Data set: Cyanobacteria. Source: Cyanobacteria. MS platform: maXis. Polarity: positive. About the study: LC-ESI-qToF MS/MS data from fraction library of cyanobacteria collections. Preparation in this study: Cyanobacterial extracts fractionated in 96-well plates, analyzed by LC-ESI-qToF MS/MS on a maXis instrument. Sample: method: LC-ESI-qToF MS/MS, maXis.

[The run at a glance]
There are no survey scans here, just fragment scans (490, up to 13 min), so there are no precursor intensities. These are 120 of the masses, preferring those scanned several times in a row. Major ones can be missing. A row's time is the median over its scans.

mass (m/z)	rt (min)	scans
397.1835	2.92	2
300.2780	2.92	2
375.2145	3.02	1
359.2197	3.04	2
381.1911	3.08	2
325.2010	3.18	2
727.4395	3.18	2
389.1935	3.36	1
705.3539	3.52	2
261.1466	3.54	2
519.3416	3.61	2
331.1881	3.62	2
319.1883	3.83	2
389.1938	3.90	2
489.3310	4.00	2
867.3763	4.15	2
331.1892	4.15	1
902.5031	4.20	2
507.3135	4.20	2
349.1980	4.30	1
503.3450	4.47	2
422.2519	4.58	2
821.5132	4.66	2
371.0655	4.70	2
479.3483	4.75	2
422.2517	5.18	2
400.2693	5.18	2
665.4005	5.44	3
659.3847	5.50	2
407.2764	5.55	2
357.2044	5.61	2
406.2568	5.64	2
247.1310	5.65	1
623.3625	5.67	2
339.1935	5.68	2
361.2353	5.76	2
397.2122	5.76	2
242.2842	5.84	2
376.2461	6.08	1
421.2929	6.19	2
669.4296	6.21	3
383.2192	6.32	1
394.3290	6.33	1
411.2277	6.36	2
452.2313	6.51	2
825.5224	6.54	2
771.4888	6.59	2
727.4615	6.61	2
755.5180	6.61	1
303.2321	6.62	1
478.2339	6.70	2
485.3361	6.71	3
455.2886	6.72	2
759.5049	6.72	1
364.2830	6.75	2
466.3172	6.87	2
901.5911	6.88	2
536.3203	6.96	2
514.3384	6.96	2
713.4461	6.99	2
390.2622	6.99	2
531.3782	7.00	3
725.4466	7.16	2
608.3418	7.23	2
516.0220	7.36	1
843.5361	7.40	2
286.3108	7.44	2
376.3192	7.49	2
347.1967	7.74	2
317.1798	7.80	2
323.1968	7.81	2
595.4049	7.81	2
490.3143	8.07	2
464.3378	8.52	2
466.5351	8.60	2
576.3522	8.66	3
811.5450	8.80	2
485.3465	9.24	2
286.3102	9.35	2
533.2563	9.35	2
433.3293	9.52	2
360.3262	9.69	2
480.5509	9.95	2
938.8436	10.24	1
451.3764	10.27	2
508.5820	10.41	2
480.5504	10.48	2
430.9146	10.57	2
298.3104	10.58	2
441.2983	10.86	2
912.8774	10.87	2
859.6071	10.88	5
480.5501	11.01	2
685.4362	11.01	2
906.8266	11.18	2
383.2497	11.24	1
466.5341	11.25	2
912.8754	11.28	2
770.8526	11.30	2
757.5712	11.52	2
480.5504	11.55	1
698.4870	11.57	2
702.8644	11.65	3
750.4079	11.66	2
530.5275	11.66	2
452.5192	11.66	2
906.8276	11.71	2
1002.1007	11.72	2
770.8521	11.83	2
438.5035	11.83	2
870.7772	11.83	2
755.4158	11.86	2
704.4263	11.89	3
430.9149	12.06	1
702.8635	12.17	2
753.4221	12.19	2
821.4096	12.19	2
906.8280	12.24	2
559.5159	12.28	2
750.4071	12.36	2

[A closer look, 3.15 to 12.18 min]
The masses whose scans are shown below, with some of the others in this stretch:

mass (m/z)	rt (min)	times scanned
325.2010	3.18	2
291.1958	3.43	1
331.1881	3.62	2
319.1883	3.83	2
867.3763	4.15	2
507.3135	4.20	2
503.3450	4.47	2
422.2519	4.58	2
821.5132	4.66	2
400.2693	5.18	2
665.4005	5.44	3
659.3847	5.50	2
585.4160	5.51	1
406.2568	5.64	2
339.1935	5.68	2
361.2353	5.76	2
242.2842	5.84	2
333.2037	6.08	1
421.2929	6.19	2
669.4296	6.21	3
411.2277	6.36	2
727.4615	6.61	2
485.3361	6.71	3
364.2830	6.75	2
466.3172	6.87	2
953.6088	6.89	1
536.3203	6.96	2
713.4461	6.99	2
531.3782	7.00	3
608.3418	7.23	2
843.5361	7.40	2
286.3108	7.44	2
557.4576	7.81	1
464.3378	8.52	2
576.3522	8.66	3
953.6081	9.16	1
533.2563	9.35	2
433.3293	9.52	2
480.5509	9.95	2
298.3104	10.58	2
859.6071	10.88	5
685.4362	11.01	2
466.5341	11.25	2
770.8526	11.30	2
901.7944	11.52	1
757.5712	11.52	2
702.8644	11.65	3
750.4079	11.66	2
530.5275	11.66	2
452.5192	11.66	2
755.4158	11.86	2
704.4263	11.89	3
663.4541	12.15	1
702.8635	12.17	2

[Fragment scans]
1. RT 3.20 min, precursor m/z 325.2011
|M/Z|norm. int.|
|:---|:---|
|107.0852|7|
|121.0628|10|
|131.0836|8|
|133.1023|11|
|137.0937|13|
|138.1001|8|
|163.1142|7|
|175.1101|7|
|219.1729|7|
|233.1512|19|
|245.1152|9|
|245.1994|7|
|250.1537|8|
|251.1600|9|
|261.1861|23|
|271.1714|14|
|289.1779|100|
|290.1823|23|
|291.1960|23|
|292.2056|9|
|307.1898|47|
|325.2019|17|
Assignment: Ion formula probably C18H29O5+. Estimated probability 0.81.
Peak formulas, by exact mass:
  m/z 107.0852 C8H11+
  m/z 121.0628 C8H9O+
  m/z 131.0836 C10H11+
  m/z 133.1023 C10H13+
  m/z 175.1101 C12H15O+
  m/z 219.1729 C15H23O+
  m/z 233.1512 C15H21O2+ (C3H8O3 lost)
  m/z 245.1152 C15H17O3+
  m/z 261.1861 C17H25O2+ (CH2O2 + H2O lost)
  m/z 271.1714 C18H23O2+ (3 H2O lost)
  m/z 289.1779 C18H25O3+ (2 H2O lost)
  m/z 307.1898 C18H27O4+ (H2O lost)
  m/z 325.2019 C18H29O5+ (precursor)

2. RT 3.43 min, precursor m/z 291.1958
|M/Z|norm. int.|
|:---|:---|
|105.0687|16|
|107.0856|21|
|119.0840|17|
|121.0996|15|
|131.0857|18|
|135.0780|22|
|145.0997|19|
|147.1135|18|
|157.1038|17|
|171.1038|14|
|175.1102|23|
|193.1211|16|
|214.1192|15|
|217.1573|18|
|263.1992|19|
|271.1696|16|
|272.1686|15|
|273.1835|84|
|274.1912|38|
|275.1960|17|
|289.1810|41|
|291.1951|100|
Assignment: The ion is C18H27O3+. Estimated probability 0.99.
Possible structures for C18H26O3 [M+H]+ (probability):
  0.18 Ecklonialactone A, CCC1OC(=O)CCCCC=CCC=CC2C1CC1OC12
  0.06 CCC1OC2C3CC1C2C=CCC=CCCCCC(=O)O3
  0.05 cymatherelactone, CCC1OC(=O)CCCCC=CC2C(CC3OC32)C2CC12
  0.71 none of these
Peak formulas, by exact mass:
  m/z 105.0687 C8H9+
  m/z 107.0856 C8H11+
  m/z 119.0840 C9H11+
  m/z 121.0996 C9H13+
  m/z 131.0857 C10H11+
  m/z 145.0997 C11H13+
  m/z 175.1102 C12H15O+
  m/z 193.1211 C12H17O2+ (C6H10O lost)
  m/z 217.1573 C15H21O+ (C3H6O2 lost)
  m/z 263.1992 C17H27O2+ (CO lost)
  m/z 273.1835 C18H25O2+ (H2O lost)
  m/z 291.1951 C18H27O3+ (precursor)

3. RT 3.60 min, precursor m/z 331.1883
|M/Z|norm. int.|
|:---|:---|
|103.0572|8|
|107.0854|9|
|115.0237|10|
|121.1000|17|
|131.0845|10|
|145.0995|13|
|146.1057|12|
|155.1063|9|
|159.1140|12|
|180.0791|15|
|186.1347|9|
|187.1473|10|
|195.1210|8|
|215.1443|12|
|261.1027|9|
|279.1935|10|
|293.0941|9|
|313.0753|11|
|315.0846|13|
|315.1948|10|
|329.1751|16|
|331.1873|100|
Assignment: Ion formula probably C20H27O4+. This scan alone may not settle the call.

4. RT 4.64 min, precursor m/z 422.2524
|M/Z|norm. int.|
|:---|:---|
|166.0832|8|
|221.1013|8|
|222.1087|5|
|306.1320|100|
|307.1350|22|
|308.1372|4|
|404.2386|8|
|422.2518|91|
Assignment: Ion formula probably C21H37NNaO6+. Estimated probability 0.76.
Peak formulas, by exact mass:
  m/z 166.0832 C7H13NNaO2+
  m/z 221.1013 C9H17O6+
  m/z 222.1087 C10H17NNaO3+
  m/z 306.1320 C14H21NNaO5+
  m/z 404.2386 C21H35NNaO5+ (H2O lost)
  m/z 422.2518 C21H37NNaO6+ (precursor)

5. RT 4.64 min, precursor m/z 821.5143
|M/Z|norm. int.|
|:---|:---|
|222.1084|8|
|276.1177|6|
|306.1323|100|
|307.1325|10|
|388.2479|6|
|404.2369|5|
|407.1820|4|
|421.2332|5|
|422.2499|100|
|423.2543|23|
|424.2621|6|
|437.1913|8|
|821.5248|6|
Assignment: The ion is C42H74N2NaO12+. Estimated probability 0.96. Likely class: Carboxylic acids and derivatives.
Peak formulas, by exact mass:
  m/z 222.1084 C10H17NNaO3+

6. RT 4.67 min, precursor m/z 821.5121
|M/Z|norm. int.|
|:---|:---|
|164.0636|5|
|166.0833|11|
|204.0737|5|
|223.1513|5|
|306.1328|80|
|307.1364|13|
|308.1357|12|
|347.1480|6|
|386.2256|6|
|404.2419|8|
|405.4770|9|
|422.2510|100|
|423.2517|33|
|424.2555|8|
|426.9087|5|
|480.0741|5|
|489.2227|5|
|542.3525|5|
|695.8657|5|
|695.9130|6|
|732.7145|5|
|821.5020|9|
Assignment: The ion is C42H74N2NaO12+. Estimated probability 0.96. Likely class: Carboxylic acids and derivatives.
Peak formulas, by exact mass:
  m/z 166.0833 C7H13NNaO2+
  m/z 223.1513 C10H23O5+
  m/z 489.2227 C23H34N2NaO8+
  m/z 542.3525 C25H52NO11+

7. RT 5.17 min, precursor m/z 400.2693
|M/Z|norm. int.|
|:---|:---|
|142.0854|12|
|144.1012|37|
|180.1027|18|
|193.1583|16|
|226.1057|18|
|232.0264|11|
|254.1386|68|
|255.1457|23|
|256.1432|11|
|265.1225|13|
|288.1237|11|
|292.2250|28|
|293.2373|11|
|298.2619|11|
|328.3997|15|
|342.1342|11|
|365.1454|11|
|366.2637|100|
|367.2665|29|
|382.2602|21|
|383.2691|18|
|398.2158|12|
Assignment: Ion formula probably C21H38NO6+. Estimated probability 0.54.
Peak formulas, by exact mass:
  m/z 142.0854 C7H12NO2+
  m/z 144.1012 C7H14NO2+
  m/z 180.1027 C10H14NO2+
  m/z 193.1583 C13H21O+
  m/z 226.1057 C11H16NO4+
  m/z 254.1386 C13H20NO4+
  m/z 292.2250 C18H30NO2+
  m/z 382.2602 C21H36NO5+ (H2O lost)

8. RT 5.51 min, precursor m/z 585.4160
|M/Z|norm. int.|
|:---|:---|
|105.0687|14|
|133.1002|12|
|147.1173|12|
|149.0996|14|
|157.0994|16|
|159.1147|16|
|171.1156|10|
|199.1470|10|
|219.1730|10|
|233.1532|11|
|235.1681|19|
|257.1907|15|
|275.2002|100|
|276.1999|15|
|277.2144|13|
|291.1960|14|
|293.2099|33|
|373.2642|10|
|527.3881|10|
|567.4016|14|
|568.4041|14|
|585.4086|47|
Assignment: The ion is C36H57O6+. Estimated probability 0.95.
Peak formulas, by exact mass:
  m/z 105.0687 C8H9+
  m/z 133.1002 C10H13+
  m/z 147.1173 C11H15+
  m/z 157.0994 C12H13+
  m/z 171.1156 C13H15+
  m/z 199.1470 C15H19+
  m/z 219.1730 C15H23O+
  m/z 233.1532 C15H21O2+
  m/z 235.1681 C15H23O2+
  m/z 257.1907 C18H25O+
  m/z 275.2002 C18H27O2+
  m/z 277.2144 C18H29O2+
  m/z 291.1960 C18H27O3+
  m/z 293.2099 C18H29O3+
  m/z 567.4016 C36H55O5+ (H2O lost)
  m/z 585.4086 C36H57O6+ (precursor)

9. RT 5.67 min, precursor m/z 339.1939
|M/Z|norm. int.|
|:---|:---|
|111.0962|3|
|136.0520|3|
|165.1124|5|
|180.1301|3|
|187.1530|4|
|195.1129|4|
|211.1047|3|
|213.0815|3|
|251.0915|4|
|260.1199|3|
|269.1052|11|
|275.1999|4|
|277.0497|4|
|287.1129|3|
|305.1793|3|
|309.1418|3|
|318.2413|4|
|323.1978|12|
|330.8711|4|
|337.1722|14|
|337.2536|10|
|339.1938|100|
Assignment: Ion formula probably C20H28NaO3+. This ion alone may not settle the call.

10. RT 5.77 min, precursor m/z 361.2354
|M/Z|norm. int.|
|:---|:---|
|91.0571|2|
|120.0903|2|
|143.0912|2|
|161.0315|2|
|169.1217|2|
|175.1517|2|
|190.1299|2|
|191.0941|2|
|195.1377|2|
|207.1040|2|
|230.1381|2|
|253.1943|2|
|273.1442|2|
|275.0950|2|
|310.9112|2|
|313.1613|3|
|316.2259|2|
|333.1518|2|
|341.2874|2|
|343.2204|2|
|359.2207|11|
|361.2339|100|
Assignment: Ion formula probably C22H33O4+. This scan alone may not settle the call.

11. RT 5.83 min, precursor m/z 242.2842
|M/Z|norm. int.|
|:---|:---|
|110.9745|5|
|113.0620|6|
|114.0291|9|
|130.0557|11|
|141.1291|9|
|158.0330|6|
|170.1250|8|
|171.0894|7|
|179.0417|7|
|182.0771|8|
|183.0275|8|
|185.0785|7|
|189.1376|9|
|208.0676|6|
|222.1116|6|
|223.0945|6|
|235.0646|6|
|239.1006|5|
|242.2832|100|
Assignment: Ion formula probably C16H36N+.

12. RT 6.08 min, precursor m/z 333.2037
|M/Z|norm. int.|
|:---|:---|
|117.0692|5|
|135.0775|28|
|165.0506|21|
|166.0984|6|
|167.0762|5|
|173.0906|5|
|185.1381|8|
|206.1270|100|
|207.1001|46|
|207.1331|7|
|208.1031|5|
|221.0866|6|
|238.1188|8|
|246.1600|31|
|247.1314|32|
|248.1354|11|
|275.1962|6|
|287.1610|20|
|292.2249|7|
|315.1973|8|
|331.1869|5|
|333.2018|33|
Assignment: Ion formula probably C18H30NaO4+. This scan alone may not settle the call. Estimated probability 0.75.
Peak formulas, by exact mass:
  m/z 135.0775 C7H12NaO+
  m/z 165.0506 C7H10NaO3+
  m/z 275.1962 C16H28NaO2+ (C2H2O2 lost)
  m/z 287.1610 C16H24NaO3+ (C2H6O lost)
  m/z 333.2018 C18H30NaO4+ (precursor)

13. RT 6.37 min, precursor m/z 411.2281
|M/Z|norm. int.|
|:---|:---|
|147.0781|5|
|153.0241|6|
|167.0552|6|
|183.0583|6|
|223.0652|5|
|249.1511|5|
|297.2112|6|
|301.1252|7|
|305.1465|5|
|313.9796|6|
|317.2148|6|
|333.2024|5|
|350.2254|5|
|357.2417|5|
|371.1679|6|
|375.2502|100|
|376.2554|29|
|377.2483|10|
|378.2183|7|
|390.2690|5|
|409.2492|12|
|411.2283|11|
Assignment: Ion formula probably C21H37ClNaO4+. Estimated probability 0.54.
Peak formulas, by exact mass:
  m/z 147.0781 C8H12NaO+
  m/z 183.0583 C10H12ClO+
  m/z 305.1465 C13H27ClNaO4+
  m/z 333.2024 C18H30NaO4+ (C3H7Cl lost)
  m/z 375.2502 C21H36NaO4+ (HCl lost)
  m/z 411.2283 C21H37ClNaO4+ (precursor)

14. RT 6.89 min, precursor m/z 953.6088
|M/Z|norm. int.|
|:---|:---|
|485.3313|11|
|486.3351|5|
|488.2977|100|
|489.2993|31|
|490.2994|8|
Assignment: The ion is C52H86N2NaO12+. Estimated probability 1.00.

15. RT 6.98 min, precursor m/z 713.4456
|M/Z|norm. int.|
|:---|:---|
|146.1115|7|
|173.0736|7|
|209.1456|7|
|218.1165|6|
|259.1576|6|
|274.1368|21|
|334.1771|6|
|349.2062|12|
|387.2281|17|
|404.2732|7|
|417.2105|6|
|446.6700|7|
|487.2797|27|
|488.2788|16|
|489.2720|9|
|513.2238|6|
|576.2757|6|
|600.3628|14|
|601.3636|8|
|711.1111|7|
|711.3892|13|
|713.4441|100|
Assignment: Ion C37H62N4NaO8+, likely [M+Na]+ of C37H62N4O8; structure open. This scan alone may not settle the call. Estimated probability 0.76.
Possible structures for C37H62N4O8 [M+Na]+ (probability):
  0.23 Veraguamide G, C=CCCCC1OC(=O)C(C(C)C)N(C)C(=O)C2CCCN2C(=O)C(C(C)CC)OC(=O)C(C(C)C)N(C)C(=O)C(C(C)C)N=C(O)C1C
  0.03 C=CCCCCC1OC(=O)C(C(C)C)N(C)C(=O)C2CCCN2C(=O)C(C(C)CC)OC(=O)C(C(C)C)NC(=O)C(C(C)C)NC(=O)C1C (in silico)
  0.74 none of these
Peak formulas, by exact mass:
  m/z 259.1576 C14H19N4O+
  m/z 488.2788 C26H38N3O6+
  m/z 513.2238 C25H34N2NaO8+
  m/z 713.4441 C37H62N4NaO8+ (precursor)

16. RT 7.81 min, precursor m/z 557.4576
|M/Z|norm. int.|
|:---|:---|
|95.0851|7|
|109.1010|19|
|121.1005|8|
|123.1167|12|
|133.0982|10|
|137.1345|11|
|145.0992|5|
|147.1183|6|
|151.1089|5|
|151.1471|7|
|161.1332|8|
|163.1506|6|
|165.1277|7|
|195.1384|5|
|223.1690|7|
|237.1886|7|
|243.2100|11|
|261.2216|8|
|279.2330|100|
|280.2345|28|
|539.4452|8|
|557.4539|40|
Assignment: The ion is C36H61O4+. Estimated probability 1.00. Likely class: Fatty Acyls.
Peak formulas, by exact mass:
  m/z 95.0851 C7H11+
  m/z 109.1010 C8H13+
  m/z 121.1005 C9H13+
  m/z 123.1167 C9H15+
  m/z 145.0992 C11H13+
  m/z 147.1183 C11H15+
  m/z 151.1471 C11H19+
  m/z 161.1332 C12H17+
  m/z 165.1277 C11H17O+
  m/z 195.1384 C12H19O2+
  m/z 223.1690 C14H23O2+
  m/z 243.2100 C18H27+
  m/z 261.2216 C18H29O+
  m/z 279.2330 C18H31O2+
  m/z 539.4452 C36H59O3+ (H2O lost)
  m/z 557.4539 C36H61O4+ (precursor)

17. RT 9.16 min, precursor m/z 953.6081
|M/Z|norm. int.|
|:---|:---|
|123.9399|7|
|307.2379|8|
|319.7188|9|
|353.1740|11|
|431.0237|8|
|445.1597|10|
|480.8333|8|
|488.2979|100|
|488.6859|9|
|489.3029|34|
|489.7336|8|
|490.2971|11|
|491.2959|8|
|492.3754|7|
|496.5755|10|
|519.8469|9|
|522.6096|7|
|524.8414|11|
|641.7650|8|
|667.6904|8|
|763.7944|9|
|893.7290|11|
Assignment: Ion formula probably C52H86N2NaO12+. Estimated probability 0.81.

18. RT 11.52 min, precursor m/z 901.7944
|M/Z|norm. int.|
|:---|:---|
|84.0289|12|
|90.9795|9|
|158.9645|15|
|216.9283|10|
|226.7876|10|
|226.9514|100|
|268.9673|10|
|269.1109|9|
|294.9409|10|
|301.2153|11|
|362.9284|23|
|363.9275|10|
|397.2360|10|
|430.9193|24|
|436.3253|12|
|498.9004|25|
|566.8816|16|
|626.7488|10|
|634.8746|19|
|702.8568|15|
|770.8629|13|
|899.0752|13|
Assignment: Ion formula probably C56H105N2O6+. This ion alone may not settle the call. Much of the strong signal is not assigned to this ion.

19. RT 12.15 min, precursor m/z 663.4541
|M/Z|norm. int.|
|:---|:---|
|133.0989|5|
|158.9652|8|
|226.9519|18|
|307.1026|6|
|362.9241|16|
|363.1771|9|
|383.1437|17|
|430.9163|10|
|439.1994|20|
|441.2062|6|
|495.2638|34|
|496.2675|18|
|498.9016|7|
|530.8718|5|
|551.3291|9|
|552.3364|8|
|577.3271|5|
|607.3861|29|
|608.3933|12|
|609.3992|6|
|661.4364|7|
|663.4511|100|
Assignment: The ion is C42H64O4P+. Estimated probability 0.99.
Possible structures for C42H63O4P [M+H]+ (probability):
  0.21 Tris(2,4-di-tert-butylphenyl)phosphate, CC(C)(C)c1ccc(OP(=O)(Oc2ccc(C(C)(C)C)cc2C(C)(C)C)Oc2ccc(C(C)(C)C)cc2C(C)(C)C)c(C(C)(C)C)c1
  0.03 CC(C)(C)c1cc(OP(=O)(Oc2ccc(C(C)(C)C)cc2C(C)(C)C)Oc2ccc(C(C)(C)C)cc2C(C)(C)C)cc(C(C)(C)C)c1
  0.76 none of these
Peak formulas, by exact mass:
  m/z 363.1771 C27H23O+
  m/z 383.1437 C22H24O4P+
  m/z 439.1994 C26H32O4P+
  m/z 495.2638 C30H40O4P+
  m/z 551.3291 C34H48O4P+
  m/z 607.3861 C38H56O4P+ (C4H8 lost)
  m/z 609.3992 C38H58O4P+ (C4H6 lost)
  m/z 663.4511 C42H64O4P+ (precursor)

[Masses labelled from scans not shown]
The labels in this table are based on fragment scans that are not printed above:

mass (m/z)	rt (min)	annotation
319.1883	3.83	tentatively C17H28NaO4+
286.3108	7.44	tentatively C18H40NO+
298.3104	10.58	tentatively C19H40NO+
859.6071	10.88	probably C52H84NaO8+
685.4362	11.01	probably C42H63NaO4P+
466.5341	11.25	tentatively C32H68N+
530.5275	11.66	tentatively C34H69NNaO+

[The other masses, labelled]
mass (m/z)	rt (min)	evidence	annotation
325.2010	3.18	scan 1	tentatively C18H29O5+
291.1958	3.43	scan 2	C18H27O3+
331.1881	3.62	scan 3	tentatively C20H27O4+
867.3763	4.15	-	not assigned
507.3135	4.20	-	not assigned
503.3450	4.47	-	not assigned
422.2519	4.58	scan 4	tentatively C21H37NNaO6+
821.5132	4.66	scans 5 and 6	C42H74N2NaO12+
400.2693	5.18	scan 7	tentatively C21H38NO6+
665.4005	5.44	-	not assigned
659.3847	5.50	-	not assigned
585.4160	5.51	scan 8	C36H57O6+
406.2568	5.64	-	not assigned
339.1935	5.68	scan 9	tentatively C20H28NaO3+
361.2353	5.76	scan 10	tentatively C22H33O4+
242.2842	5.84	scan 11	tentatively C16H36N+
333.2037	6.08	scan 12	tentatively C18H30NaO4+
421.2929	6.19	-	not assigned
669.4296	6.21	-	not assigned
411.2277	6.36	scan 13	tentatively C21H37ClNaO4+
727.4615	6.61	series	probably an ethoxylated polymer, one of a series with steps of C2H4O
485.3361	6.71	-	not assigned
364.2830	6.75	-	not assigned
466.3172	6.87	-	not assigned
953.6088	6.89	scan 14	C52H86N2NaO12+
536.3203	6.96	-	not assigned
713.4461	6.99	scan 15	probably C37H62N4O8 [M+Na]+
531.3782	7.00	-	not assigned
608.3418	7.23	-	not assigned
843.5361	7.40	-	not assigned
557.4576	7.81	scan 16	C36H61O4+
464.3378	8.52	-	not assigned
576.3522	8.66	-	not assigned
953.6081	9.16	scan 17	tentatively C52H86N2NaO12+
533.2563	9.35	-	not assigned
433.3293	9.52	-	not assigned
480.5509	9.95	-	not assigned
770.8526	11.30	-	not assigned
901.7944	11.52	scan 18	tentatively C56H105N2O6+ (the spectrum may be mixed)
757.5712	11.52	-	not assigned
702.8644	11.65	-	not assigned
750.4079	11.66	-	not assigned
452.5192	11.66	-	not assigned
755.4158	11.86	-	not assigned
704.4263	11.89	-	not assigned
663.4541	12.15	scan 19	C42H64O4P+
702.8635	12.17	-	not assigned